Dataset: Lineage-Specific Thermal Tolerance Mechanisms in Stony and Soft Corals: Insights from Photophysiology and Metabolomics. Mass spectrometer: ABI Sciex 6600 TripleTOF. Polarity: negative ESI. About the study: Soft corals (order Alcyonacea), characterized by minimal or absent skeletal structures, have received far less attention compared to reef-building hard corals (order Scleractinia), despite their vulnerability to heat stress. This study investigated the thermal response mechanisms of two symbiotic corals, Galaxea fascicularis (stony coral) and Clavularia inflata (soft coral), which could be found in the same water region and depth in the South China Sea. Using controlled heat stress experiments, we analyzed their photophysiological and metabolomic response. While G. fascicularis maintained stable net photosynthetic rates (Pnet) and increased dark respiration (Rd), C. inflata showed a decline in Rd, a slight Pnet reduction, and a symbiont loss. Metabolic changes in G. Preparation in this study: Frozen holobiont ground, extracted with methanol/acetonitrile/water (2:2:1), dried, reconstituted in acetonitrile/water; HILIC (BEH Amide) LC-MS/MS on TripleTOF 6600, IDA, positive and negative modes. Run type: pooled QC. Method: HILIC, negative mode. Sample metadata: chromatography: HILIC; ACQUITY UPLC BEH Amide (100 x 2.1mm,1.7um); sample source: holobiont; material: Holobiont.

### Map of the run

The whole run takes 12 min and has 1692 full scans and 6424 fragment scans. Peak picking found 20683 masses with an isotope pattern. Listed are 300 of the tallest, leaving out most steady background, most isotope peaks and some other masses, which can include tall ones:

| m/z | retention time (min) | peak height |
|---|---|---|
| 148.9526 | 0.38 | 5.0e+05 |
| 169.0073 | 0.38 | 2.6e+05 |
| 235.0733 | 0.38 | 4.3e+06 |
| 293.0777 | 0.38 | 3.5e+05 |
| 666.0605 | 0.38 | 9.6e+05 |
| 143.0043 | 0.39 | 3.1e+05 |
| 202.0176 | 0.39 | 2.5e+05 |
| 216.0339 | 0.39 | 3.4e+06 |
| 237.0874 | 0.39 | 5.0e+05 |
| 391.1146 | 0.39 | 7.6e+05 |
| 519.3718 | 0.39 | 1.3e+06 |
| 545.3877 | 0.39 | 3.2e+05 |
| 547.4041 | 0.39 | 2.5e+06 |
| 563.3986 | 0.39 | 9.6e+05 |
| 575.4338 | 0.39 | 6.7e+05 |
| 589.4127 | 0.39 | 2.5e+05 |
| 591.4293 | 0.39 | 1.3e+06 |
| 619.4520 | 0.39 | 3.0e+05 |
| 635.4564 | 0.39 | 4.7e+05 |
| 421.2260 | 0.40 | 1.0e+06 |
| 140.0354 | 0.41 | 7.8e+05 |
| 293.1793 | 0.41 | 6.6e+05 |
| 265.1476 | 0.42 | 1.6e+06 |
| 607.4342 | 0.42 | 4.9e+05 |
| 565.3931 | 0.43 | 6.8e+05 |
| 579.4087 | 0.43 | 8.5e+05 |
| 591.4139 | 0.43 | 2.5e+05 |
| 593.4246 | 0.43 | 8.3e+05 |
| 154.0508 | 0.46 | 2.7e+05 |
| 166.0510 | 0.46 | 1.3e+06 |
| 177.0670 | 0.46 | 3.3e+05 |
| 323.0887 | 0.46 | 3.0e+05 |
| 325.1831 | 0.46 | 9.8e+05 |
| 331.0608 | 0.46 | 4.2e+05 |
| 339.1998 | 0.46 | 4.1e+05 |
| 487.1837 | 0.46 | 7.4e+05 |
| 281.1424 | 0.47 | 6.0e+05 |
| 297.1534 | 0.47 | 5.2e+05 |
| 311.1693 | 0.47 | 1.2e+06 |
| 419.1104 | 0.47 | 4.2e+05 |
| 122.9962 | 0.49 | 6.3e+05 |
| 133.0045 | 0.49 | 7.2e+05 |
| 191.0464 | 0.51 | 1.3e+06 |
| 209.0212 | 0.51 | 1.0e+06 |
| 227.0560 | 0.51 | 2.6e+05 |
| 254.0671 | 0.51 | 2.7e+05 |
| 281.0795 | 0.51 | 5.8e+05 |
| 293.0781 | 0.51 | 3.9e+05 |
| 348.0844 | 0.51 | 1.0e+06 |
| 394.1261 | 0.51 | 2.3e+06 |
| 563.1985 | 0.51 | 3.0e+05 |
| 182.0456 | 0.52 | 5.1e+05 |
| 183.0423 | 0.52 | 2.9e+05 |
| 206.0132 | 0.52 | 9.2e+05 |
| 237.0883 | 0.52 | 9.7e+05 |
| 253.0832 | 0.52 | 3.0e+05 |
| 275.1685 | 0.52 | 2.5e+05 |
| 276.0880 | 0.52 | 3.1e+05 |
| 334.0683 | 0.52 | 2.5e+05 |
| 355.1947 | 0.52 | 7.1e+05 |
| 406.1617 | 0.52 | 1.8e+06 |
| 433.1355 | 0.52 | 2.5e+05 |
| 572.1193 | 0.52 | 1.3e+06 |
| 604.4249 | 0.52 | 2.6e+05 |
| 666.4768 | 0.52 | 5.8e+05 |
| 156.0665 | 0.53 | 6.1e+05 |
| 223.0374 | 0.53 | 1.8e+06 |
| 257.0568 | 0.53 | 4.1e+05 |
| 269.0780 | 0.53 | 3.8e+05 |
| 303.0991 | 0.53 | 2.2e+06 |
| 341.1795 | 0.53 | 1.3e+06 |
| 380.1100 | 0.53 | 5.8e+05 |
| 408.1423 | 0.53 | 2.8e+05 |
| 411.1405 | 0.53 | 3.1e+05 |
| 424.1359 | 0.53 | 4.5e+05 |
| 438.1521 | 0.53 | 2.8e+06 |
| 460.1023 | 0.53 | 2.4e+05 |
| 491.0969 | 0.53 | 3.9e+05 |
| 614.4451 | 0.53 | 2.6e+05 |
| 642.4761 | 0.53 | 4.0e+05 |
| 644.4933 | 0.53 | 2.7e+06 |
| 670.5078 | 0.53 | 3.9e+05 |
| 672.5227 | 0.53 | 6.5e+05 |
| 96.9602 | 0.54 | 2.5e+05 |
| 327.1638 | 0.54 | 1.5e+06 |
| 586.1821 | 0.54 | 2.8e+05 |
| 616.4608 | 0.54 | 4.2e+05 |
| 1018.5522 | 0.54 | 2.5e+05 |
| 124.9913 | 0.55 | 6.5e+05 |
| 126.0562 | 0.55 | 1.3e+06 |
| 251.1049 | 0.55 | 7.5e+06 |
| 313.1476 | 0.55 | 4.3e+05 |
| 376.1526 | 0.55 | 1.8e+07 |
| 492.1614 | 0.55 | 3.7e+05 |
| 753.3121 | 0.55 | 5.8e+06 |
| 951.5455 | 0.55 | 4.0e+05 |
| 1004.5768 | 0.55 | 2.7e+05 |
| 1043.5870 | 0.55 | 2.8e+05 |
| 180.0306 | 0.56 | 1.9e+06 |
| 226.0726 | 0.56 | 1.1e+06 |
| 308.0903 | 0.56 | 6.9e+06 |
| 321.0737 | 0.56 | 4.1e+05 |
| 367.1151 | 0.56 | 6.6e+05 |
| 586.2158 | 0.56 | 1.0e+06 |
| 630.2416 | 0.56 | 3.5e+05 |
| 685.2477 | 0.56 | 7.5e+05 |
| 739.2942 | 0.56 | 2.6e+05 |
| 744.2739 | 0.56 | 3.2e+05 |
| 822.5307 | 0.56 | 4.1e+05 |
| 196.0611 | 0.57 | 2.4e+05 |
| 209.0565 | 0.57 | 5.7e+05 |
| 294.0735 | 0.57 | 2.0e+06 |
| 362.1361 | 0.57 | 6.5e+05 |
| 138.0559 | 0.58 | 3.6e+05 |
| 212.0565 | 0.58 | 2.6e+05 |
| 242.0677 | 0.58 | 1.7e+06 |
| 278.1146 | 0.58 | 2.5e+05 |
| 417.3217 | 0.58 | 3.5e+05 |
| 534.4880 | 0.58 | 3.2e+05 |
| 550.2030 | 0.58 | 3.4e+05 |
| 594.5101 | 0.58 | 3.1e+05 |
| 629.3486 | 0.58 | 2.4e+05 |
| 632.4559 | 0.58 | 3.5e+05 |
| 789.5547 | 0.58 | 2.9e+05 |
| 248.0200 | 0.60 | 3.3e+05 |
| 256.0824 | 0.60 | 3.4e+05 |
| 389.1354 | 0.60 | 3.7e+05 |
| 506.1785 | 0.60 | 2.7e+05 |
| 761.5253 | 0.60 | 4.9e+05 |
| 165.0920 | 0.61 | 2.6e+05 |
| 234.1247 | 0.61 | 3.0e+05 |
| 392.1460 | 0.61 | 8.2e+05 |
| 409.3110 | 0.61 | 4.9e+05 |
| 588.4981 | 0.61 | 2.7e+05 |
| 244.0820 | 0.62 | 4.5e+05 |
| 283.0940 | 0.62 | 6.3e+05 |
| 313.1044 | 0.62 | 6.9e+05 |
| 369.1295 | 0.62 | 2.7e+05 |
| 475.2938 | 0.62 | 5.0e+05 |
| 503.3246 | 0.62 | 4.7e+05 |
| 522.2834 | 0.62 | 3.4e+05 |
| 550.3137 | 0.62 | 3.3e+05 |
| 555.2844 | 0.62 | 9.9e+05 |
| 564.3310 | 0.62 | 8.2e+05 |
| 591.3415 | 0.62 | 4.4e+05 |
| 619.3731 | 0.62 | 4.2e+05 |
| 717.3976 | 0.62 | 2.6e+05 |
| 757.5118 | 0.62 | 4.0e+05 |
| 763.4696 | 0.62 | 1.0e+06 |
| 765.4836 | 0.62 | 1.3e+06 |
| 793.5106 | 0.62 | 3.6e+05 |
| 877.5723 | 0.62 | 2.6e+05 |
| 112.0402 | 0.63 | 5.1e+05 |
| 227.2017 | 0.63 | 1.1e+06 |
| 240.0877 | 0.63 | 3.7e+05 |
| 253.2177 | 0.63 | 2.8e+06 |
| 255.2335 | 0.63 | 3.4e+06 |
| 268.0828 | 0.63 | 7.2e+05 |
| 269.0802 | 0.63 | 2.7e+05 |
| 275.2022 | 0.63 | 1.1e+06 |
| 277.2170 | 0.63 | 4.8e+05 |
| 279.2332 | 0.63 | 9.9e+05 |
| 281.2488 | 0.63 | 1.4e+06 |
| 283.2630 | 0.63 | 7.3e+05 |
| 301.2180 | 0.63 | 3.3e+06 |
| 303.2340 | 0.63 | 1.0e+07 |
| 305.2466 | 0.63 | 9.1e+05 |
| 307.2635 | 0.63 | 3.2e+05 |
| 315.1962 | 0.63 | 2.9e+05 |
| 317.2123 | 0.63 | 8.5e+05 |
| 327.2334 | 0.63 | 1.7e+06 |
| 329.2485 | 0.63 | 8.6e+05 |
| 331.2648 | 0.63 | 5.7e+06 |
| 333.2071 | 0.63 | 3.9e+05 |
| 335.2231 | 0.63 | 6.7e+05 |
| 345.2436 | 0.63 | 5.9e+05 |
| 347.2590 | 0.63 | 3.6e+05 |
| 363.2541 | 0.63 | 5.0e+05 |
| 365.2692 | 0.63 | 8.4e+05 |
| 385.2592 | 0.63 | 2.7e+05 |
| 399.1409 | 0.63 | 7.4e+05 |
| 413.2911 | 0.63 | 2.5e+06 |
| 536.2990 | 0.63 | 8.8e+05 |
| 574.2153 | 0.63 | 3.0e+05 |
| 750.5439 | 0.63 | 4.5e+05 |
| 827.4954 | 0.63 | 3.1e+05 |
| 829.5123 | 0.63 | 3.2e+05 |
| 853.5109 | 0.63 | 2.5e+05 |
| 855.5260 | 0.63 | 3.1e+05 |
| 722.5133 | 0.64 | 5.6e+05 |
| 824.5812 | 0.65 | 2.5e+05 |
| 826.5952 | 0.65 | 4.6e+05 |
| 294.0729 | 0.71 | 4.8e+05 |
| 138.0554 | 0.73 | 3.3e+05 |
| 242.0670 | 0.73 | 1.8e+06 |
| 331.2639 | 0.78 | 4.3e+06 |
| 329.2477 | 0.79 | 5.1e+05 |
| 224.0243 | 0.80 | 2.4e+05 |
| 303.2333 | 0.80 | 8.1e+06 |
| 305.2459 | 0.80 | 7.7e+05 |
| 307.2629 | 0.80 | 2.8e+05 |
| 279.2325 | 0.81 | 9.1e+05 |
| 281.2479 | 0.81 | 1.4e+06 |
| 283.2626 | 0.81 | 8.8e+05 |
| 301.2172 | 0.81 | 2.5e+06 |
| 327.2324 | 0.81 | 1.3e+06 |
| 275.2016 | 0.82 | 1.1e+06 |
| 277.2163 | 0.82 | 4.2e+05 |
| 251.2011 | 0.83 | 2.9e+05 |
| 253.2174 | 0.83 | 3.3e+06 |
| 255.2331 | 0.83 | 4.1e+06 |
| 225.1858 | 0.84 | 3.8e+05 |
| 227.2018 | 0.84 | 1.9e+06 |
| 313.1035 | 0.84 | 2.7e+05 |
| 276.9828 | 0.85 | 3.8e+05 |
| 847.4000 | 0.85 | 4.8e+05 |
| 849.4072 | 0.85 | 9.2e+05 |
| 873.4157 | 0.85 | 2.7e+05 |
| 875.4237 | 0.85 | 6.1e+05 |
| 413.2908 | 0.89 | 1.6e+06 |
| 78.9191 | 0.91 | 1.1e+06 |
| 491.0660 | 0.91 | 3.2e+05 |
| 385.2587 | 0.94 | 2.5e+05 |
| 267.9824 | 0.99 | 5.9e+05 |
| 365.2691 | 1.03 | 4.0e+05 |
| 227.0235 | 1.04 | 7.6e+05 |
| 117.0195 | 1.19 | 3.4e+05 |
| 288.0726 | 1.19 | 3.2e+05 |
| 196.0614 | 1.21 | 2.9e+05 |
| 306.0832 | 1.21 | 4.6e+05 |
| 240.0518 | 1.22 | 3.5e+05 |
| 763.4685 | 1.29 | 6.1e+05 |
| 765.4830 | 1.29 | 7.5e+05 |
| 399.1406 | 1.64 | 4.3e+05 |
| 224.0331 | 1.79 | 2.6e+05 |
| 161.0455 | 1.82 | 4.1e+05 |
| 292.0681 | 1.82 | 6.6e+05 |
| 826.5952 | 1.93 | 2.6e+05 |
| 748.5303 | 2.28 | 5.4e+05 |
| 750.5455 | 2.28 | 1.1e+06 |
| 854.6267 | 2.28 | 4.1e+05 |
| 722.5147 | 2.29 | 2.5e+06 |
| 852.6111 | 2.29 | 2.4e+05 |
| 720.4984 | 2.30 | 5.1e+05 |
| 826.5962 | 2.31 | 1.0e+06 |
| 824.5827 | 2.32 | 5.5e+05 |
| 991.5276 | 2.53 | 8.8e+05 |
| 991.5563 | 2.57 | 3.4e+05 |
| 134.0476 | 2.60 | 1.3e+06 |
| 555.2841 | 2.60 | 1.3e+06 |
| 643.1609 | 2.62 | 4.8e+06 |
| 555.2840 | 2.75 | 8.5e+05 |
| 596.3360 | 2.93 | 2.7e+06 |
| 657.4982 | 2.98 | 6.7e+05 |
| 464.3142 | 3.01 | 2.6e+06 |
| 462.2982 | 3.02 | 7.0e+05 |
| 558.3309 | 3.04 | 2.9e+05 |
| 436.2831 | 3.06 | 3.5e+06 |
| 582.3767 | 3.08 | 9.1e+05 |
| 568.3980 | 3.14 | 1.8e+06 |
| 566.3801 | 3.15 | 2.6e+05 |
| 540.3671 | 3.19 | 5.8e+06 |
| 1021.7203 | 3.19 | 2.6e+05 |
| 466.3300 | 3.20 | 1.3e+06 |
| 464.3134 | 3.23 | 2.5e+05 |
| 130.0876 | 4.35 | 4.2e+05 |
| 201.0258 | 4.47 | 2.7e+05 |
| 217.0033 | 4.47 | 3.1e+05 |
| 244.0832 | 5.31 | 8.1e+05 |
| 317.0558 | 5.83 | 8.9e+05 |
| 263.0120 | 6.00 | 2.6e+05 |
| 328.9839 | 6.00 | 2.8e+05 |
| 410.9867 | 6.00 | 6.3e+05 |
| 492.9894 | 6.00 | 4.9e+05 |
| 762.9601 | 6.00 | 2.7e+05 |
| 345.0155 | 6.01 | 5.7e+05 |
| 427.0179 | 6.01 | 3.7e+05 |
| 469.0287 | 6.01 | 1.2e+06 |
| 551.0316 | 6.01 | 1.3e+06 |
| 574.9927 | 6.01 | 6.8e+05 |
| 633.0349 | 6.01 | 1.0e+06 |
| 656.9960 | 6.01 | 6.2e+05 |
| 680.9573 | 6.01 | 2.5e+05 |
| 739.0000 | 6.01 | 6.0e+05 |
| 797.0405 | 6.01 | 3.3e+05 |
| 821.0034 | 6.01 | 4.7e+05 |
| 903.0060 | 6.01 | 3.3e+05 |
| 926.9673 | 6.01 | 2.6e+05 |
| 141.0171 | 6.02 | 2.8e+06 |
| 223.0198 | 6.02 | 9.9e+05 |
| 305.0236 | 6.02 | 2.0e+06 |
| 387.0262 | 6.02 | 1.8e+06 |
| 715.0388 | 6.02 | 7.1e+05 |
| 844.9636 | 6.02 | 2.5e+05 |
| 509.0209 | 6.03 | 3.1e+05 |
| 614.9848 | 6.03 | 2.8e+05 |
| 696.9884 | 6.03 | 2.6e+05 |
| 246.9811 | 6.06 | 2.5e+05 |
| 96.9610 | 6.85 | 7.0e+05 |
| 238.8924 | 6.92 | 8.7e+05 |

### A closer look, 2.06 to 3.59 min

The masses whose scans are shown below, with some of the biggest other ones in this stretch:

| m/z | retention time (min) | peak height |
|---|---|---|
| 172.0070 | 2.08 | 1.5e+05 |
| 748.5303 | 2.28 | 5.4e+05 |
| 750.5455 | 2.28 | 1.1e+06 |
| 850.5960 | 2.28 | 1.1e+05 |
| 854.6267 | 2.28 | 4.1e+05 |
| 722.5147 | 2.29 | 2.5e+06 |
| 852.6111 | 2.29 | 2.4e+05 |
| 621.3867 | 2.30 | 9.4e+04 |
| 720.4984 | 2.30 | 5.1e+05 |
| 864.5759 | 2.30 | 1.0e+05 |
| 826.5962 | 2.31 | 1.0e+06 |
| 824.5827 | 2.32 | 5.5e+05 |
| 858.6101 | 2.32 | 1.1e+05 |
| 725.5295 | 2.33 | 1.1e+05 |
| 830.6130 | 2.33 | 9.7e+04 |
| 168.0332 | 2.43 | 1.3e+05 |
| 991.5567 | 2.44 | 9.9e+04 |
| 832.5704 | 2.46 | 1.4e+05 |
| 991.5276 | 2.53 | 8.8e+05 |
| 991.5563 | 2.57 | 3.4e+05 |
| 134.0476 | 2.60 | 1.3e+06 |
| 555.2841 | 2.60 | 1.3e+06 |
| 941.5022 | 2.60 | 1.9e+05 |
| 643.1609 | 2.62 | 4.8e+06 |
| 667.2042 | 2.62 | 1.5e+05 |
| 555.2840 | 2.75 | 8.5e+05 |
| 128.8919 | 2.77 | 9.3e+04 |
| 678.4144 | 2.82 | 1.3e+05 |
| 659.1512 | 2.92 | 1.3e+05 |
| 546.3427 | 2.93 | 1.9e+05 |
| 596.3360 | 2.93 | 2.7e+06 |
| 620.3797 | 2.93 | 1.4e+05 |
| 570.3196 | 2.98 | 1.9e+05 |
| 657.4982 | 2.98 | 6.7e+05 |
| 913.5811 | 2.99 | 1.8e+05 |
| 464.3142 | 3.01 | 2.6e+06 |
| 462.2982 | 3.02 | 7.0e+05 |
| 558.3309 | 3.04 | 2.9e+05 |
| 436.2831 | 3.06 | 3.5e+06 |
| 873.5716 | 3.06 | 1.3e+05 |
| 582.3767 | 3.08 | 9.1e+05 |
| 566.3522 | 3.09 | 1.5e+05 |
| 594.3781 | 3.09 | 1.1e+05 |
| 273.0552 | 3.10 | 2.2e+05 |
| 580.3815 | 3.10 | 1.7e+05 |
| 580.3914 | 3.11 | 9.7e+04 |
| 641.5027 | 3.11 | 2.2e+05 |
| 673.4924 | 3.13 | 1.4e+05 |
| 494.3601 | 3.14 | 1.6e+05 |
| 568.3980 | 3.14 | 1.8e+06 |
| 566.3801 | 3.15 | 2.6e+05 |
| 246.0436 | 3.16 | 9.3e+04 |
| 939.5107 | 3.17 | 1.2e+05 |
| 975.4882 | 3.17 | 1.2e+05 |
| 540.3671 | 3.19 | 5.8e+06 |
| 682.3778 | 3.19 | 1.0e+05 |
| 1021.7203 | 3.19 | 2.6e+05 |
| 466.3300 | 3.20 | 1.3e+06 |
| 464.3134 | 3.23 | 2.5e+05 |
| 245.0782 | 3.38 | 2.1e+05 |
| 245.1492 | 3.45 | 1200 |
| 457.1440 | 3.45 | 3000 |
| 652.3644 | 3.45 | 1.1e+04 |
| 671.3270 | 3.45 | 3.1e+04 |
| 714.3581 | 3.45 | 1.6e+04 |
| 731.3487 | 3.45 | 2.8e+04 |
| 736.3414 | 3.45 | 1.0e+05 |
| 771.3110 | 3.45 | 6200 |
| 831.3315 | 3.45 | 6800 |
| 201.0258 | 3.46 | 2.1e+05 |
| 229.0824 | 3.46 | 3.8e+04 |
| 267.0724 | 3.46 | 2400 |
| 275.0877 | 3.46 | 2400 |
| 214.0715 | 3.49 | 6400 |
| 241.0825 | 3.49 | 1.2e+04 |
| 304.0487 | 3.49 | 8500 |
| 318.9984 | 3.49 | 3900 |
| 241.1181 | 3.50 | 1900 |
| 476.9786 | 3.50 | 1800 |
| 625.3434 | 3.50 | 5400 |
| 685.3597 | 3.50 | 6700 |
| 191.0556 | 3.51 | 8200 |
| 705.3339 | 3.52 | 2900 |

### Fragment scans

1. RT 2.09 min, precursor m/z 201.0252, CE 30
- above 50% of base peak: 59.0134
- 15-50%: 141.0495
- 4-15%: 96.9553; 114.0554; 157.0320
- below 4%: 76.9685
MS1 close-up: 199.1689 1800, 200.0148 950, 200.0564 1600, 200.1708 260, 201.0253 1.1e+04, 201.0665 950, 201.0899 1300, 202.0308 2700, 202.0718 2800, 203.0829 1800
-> No confident match or formula.

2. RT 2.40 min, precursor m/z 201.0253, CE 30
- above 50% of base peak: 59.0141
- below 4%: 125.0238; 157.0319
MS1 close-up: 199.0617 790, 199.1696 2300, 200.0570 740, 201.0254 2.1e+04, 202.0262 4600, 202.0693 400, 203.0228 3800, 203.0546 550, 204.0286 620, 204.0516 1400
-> Unknown.

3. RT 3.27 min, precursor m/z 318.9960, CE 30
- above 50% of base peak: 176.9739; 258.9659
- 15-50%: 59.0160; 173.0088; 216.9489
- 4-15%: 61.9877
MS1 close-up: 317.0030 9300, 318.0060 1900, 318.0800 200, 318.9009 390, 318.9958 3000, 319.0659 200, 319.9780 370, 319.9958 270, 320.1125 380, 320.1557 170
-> Formula candidates: C11H6ClF2N2O5-, score 0.23.

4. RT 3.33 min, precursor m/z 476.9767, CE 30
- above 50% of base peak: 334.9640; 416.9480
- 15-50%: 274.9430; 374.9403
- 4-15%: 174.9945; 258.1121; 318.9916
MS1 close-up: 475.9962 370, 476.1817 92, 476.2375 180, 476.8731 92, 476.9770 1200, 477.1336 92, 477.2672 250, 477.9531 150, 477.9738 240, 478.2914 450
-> Reads as inorganic or metal-containing ion. Estimated probability 0.80.

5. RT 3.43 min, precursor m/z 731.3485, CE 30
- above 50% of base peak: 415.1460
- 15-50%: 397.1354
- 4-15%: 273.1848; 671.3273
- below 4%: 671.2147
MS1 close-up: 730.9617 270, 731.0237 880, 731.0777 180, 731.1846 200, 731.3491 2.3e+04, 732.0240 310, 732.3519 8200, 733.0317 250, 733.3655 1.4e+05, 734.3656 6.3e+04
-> Tentative composition C35H55O16-. Estimated probability 0.65.

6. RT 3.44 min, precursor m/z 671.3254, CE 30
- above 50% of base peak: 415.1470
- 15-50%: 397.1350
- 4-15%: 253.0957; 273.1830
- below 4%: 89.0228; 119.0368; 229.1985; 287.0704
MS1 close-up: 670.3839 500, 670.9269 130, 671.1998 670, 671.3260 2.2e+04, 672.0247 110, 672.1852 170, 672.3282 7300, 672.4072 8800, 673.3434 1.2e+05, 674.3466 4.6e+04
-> Tentative composition C33H51O14-.

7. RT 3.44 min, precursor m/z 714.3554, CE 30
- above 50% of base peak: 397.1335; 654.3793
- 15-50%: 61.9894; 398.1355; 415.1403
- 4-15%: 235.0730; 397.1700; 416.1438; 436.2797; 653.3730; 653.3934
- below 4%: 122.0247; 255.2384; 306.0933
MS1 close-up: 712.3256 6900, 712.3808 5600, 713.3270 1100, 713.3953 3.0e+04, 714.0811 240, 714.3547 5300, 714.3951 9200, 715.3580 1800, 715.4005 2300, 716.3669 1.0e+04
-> Formula candidates: C35H57NO12P-, score 0.15; C42H53NO7P-, score 0.14. The spectrum may be mixed.

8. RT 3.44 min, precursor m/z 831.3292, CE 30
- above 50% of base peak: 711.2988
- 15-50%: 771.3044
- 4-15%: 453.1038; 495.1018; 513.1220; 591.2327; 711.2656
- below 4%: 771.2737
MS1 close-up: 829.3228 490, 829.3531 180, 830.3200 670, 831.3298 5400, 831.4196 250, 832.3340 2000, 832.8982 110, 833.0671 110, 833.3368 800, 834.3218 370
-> Mass differences fit C2H4O2 to 771.3044. Tentative composition C38H55O20-. A better scan would help confirm this. Some main peaks are unassigned, so the spectrum may be mixed.

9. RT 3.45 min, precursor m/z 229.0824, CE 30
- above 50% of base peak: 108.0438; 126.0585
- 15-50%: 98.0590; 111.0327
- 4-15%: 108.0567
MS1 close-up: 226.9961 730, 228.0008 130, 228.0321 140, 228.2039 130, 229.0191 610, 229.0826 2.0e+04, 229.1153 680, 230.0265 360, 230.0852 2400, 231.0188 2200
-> Tentative composition C9H13N2O5-. Estimated probability 0.51.

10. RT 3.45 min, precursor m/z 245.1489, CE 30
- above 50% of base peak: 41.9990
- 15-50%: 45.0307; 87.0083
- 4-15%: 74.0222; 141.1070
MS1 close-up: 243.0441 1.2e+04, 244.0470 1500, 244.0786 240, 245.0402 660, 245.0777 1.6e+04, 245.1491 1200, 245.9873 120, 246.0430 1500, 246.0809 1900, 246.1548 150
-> C11H21N2O4-; most likely C11H22N2O4 as [M-H]-. No structure assigned. A better scan would help confirm this. Estimated probability 0.74. The spectrum may be mixed.

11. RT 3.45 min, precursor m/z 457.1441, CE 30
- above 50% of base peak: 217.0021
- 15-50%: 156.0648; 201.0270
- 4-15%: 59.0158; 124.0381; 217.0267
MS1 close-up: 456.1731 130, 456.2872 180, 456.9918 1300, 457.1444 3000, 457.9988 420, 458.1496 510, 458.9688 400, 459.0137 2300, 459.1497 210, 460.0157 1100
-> Formula candidates: C19H25N2O11-, score 0.23.

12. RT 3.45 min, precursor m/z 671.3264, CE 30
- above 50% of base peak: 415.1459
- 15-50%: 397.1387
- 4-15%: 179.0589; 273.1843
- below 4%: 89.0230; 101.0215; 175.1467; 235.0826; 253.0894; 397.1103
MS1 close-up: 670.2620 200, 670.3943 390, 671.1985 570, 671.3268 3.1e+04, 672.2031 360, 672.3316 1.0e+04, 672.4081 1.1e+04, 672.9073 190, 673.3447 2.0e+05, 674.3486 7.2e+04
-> Tentative composition C33H51O14-.

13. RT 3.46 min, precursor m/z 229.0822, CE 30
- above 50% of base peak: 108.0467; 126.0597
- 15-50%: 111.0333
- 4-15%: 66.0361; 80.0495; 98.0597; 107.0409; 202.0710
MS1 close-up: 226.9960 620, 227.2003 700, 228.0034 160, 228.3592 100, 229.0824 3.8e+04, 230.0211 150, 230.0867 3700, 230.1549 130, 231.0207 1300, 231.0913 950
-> Mass differences fit HCN to 202.0710. Tentative composition C9H13N2O5-. Estimated probability 0.51.

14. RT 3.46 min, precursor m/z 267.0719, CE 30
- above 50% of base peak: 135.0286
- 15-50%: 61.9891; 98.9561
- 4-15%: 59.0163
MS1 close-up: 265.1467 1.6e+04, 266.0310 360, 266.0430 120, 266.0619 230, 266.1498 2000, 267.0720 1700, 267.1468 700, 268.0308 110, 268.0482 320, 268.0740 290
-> Mass differences fit C5H8O4 to 135.0286. Tentative composition C9H15O9-. Estimated probability 0.60.

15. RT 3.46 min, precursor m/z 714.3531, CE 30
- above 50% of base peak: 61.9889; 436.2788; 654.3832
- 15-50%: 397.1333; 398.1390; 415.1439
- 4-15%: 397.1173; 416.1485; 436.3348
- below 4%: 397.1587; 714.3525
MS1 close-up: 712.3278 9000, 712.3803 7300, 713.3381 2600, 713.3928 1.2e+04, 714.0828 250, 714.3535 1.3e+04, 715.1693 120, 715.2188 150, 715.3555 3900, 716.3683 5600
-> Formula candidates: C39H51F3N3O4S-, score 0.12.

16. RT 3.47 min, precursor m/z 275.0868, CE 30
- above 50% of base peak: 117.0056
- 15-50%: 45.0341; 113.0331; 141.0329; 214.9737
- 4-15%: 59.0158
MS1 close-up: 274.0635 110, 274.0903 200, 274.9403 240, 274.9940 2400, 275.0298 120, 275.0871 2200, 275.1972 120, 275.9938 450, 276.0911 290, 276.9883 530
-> Mass differences fit C6H10O5 to 113.0331. Tentative composition C10H15N2O7-. This ion alone may not settle the call. Estimated probability 0.83. The spectrum may be mixed.

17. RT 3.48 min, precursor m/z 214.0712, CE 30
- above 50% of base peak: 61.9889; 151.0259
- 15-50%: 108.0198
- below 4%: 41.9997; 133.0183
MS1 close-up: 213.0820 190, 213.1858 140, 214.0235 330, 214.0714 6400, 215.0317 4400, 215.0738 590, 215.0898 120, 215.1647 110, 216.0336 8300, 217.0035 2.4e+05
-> Formula candidates: C9H12NO5-, score 0.67.

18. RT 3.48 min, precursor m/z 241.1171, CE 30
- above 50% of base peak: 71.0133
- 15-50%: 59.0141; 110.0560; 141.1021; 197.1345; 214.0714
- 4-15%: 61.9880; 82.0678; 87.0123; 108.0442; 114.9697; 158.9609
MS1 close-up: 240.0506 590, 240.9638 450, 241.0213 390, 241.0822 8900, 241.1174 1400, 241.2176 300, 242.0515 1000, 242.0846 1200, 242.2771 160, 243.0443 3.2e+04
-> Tentative composition C11H17N2O4-. A better scan would help confirm this. Estimated probability 0.87. The spectrum may be mixed.

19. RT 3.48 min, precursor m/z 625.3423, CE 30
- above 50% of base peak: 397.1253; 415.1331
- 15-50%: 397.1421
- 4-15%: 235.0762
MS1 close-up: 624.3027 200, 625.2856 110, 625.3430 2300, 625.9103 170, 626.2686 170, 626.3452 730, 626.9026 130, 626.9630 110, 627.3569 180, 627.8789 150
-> Tentative composition C29H53O14-. A better scan would help confirm this. Some main peaks are unassigned, so the spectrum may be mixed.

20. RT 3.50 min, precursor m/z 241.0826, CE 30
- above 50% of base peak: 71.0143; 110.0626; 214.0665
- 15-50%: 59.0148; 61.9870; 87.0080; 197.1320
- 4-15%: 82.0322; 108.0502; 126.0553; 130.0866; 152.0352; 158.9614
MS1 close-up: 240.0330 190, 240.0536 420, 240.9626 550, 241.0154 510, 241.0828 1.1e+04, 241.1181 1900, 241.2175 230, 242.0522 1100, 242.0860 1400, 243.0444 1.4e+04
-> Tentative composition C10H13N2O5-. Some main peaks are unassigned, so the spectrum may be mixed.

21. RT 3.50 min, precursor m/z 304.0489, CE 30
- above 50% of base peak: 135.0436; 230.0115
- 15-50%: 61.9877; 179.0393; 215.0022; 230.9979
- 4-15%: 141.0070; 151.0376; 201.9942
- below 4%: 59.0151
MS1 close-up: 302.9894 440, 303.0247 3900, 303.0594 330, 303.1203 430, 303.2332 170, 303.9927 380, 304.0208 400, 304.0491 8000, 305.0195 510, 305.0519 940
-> Formula candidates: C11H14NO7S-, score 0.59; C13H11N3O4P-, score 0.15.

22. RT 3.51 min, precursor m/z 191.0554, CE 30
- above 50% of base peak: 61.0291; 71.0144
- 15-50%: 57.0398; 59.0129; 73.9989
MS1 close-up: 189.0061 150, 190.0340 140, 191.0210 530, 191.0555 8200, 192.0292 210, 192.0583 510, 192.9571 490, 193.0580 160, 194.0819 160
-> Mass differences fit C5H8O4 to 59.0129. C7H11O6-; most likely C7H12O6 as [M-H]-. No structure assigned. Estimated probability 0.78.

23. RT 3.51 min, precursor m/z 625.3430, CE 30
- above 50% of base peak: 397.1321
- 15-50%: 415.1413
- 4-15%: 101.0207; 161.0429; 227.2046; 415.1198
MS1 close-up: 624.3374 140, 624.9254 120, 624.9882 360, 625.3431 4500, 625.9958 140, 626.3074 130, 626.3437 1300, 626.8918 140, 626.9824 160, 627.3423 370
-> Tentative composition C29H53O14-. A better scan would help confirm this. Estimated probability 0.69.

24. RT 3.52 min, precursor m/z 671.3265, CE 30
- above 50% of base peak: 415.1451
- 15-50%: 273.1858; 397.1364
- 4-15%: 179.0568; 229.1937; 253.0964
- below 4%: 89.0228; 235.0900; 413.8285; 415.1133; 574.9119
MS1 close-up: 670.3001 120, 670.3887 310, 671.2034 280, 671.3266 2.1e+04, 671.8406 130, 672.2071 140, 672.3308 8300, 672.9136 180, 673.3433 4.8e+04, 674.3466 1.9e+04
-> Tentative composition C27H46F3N6O10-. This ion alone may not settle the call. Estimated probability 0.69.

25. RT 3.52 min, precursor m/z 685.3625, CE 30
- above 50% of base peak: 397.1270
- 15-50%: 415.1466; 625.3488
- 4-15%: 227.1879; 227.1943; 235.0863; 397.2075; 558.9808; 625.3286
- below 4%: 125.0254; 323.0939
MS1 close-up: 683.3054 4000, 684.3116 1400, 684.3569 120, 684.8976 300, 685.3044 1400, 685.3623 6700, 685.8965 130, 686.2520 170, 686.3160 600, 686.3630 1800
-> Tentative composition C31H57O16-. This ion alone may not settle the call. Some main peaks are unassigned, so the spectrum may be mixed.

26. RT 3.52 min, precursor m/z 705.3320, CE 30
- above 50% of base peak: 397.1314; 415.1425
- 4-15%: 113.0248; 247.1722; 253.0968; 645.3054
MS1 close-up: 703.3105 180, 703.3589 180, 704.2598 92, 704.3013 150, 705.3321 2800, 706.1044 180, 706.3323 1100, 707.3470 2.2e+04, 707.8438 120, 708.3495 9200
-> Mass differences fit C2H4O2 to 645.3054. Fragments with one fitting formula: 113.0248 C5H5O3-.

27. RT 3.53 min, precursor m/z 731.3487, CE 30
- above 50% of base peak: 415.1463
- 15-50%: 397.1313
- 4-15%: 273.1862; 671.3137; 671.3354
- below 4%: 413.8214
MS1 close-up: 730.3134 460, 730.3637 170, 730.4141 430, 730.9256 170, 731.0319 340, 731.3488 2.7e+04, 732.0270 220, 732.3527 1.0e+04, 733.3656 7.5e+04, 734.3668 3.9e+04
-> Tentative composition C35H55O16-.

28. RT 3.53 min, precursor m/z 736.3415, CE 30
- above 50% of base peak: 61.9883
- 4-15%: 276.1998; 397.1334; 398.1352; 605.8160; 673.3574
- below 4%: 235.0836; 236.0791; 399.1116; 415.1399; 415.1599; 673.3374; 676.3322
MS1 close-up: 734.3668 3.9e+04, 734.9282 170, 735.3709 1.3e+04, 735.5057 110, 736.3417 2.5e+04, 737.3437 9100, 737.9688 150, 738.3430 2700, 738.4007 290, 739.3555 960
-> Formula candidates: C37H55NO12P-, score 0.28; C44H51NO7P-, score 0.27.

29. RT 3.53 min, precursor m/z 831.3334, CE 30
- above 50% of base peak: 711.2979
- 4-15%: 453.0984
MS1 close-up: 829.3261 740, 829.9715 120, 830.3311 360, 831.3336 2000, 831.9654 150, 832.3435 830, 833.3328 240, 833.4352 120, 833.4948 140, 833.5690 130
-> Tentative composition C38H55O20-. A better scan would help confirm this. Some main peaks are unassigned, so the spectrum may be mixed.

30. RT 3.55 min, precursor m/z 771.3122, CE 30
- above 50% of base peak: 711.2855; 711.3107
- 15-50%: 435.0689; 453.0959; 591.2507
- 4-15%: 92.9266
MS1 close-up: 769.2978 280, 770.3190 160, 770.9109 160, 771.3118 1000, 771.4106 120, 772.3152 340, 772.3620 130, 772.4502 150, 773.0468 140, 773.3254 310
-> Mass differences fit C2H4O2 to 711.2855, C6H12O6 to 591.2507. Tentative composition C36H51O18-. This ion alone may not settle the call. Estimated probability 0.68.

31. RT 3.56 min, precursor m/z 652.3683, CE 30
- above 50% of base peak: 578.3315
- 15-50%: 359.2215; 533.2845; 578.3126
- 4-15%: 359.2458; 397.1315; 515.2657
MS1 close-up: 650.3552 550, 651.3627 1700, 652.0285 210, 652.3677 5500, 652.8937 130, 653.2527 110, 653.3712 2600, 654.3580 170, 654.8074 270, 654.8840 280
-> Tentative composition C34H54NO11-. Estimated probability 0.57.

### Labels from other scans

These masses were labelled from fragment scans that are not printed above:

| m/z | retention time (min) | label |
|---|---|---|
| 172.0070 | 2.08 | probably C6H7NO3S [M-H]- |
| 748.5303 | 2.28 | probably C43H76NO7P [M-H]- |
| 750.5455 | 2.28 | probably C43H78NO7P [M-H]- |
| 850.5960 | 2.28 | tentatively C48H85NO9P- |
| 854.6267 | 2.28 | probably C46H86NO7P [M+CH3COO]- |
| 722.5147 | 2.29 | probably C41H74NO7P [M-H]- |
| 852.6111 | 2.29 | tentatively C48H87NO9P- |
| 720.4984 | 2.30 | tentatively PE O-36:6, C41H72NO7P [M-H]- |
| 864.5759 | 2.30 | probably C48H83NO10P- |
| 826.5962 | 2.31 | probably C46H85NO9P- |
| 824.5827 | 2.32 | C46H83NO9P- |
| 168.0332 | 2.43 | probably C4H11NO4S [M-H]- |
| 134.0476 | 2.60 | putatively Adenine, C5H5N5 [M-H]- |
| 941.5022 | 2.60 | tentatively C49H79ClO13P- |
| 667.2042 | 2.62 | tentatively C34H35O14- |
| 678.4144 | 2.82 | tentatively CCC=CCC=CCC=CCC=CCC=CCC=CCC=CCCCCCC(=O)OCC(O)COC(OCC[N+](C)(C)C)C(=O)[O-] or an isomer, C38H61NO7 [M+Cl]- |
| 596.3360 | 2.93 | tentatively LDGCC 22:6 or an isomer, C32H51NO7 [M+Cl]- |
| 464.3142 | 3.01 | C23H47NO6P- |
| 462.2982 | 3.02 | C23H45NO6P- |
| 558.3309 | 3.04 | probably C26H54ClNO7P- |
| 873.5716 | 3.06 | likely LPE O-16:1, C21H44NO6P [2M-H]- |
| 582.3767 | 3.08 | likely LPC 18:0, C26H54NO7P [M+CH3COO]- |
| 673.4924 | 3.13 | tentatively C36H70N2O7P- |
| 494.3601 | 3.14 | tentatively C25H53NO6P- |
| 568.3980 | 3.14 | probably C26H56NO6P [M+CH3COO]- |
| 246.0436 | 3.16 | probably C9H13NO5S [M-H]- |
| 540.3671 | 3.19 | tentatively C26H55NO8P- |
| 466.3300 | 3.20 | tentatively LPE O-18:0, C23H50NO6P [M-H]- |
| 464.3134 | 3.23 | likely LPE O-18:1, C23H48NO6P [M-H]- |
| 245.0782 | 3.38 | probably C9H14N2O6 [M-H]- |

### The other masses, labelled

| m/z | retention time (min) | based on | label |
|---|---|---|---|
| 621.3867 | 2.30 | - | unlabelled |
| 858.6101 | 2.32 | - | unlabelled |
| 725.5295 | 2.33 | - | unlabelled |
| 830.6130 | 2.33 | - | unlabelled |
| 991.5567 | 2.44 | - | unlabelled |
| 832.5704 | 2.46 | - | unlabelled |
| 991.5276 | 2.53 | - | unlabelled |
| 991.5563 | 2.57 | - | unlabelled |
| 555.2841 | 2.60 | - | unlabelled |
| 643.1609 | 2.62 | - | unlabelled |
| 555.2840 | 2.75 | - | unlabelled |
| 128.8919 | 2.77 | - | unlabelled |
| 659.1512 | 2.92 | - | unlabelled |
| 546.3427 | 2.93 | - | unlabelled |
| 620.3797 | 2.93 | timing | probably [M+CH3COO]- of the molecule that gives 596.3360 (tentatively LDGCC 22:6 or an isomer) |
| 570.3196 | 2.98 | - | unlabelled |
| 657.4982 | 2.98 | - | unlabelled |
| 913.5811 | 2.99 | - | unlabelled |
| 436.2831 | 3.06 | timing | probably [M-H]- of the molecule that gives 873.5716 (likely LPE O-16:1) |
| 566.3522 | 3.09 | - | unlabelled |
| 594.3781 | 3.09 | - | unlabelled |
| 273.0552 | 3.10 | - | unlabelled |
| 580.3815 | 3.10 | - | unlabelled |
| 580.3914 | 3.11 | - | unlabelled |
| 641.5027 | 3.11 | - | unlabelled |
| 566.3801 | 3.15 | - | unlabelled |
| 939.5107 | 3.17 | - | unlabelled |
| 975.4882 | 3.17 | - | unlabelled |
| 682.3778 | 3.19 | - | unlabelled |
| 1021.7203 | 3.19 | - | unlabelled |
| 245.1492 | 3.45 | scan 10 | probably C11H22N2O4 [M-H]- (the spectrum may be mixed) |
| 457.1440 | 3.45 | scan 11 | unlabelled |
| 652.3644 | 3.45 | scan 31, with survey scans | probably an isotope peak of 651.3577, and not the ion that its scan alone suggests |
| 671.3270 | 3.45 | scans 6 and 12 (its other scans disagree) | tentatively C33H51O14- |
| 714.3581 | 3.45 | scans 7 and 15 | unlabelled |
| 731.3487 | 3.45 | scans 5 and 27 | tentatively C35H55O16- |
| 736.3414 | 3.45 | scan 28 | unlabelled |
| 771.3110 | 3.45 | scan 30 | tentatively C36H51O18- |
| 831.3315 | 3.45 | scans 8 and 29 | tentatively C38H55O20- (the spectrum may be mixed) |
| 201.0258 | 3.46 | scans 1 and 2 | unlabelled |
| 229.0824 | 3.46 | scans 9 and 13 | tentatively C9H13N2O5- |
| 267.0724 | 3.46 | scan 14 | tentatively C9H15O9- |
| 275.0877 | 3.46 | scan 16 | tentatively C10H15N2O7- (the spectrum may be mixed) |
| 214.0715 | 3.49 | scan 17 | unlabelled |
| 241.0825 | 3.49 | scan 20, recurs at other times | tentatively C10H13N2O5- (the spectrum may be mixed) (perhaps background, or a peak's tail) |
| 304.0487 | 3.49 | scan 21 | unlabelled |
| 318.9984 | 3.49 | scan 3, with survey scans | probably an isotope peak of 317.0035 |
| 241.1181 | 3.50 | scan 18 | tentatively C11H17N2O4- (the spectrum may be mixed) |
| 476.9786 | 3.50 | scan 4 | probably an inorganic or metal-containing ion |
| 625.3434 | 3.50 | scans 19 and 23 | tentatively C29H53O14- (the spectrum may be mixed) |
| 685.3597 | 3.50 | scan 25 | tentatively C31H57O16- (the spectrum may be mixed) |
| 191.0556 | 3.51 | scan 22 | probably C7H12O6 [M-H]- |
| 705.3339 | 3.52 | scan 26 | unlabelled |

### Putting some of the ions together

- At 2.93 min, 2 masses probably come from one molecule, tentatively LDGCC 22:6 or an isomer (C32H51NO7): 596.3360 [M+Cl]- and 620.3797 [M+CH3COO]-.
- At 3.06 min, 2 masses probably come from one molecule, likely LPE O-16:1 (C21H44NO6P): 873.5716 [2M-H]- and 436.2831 [M-H]-.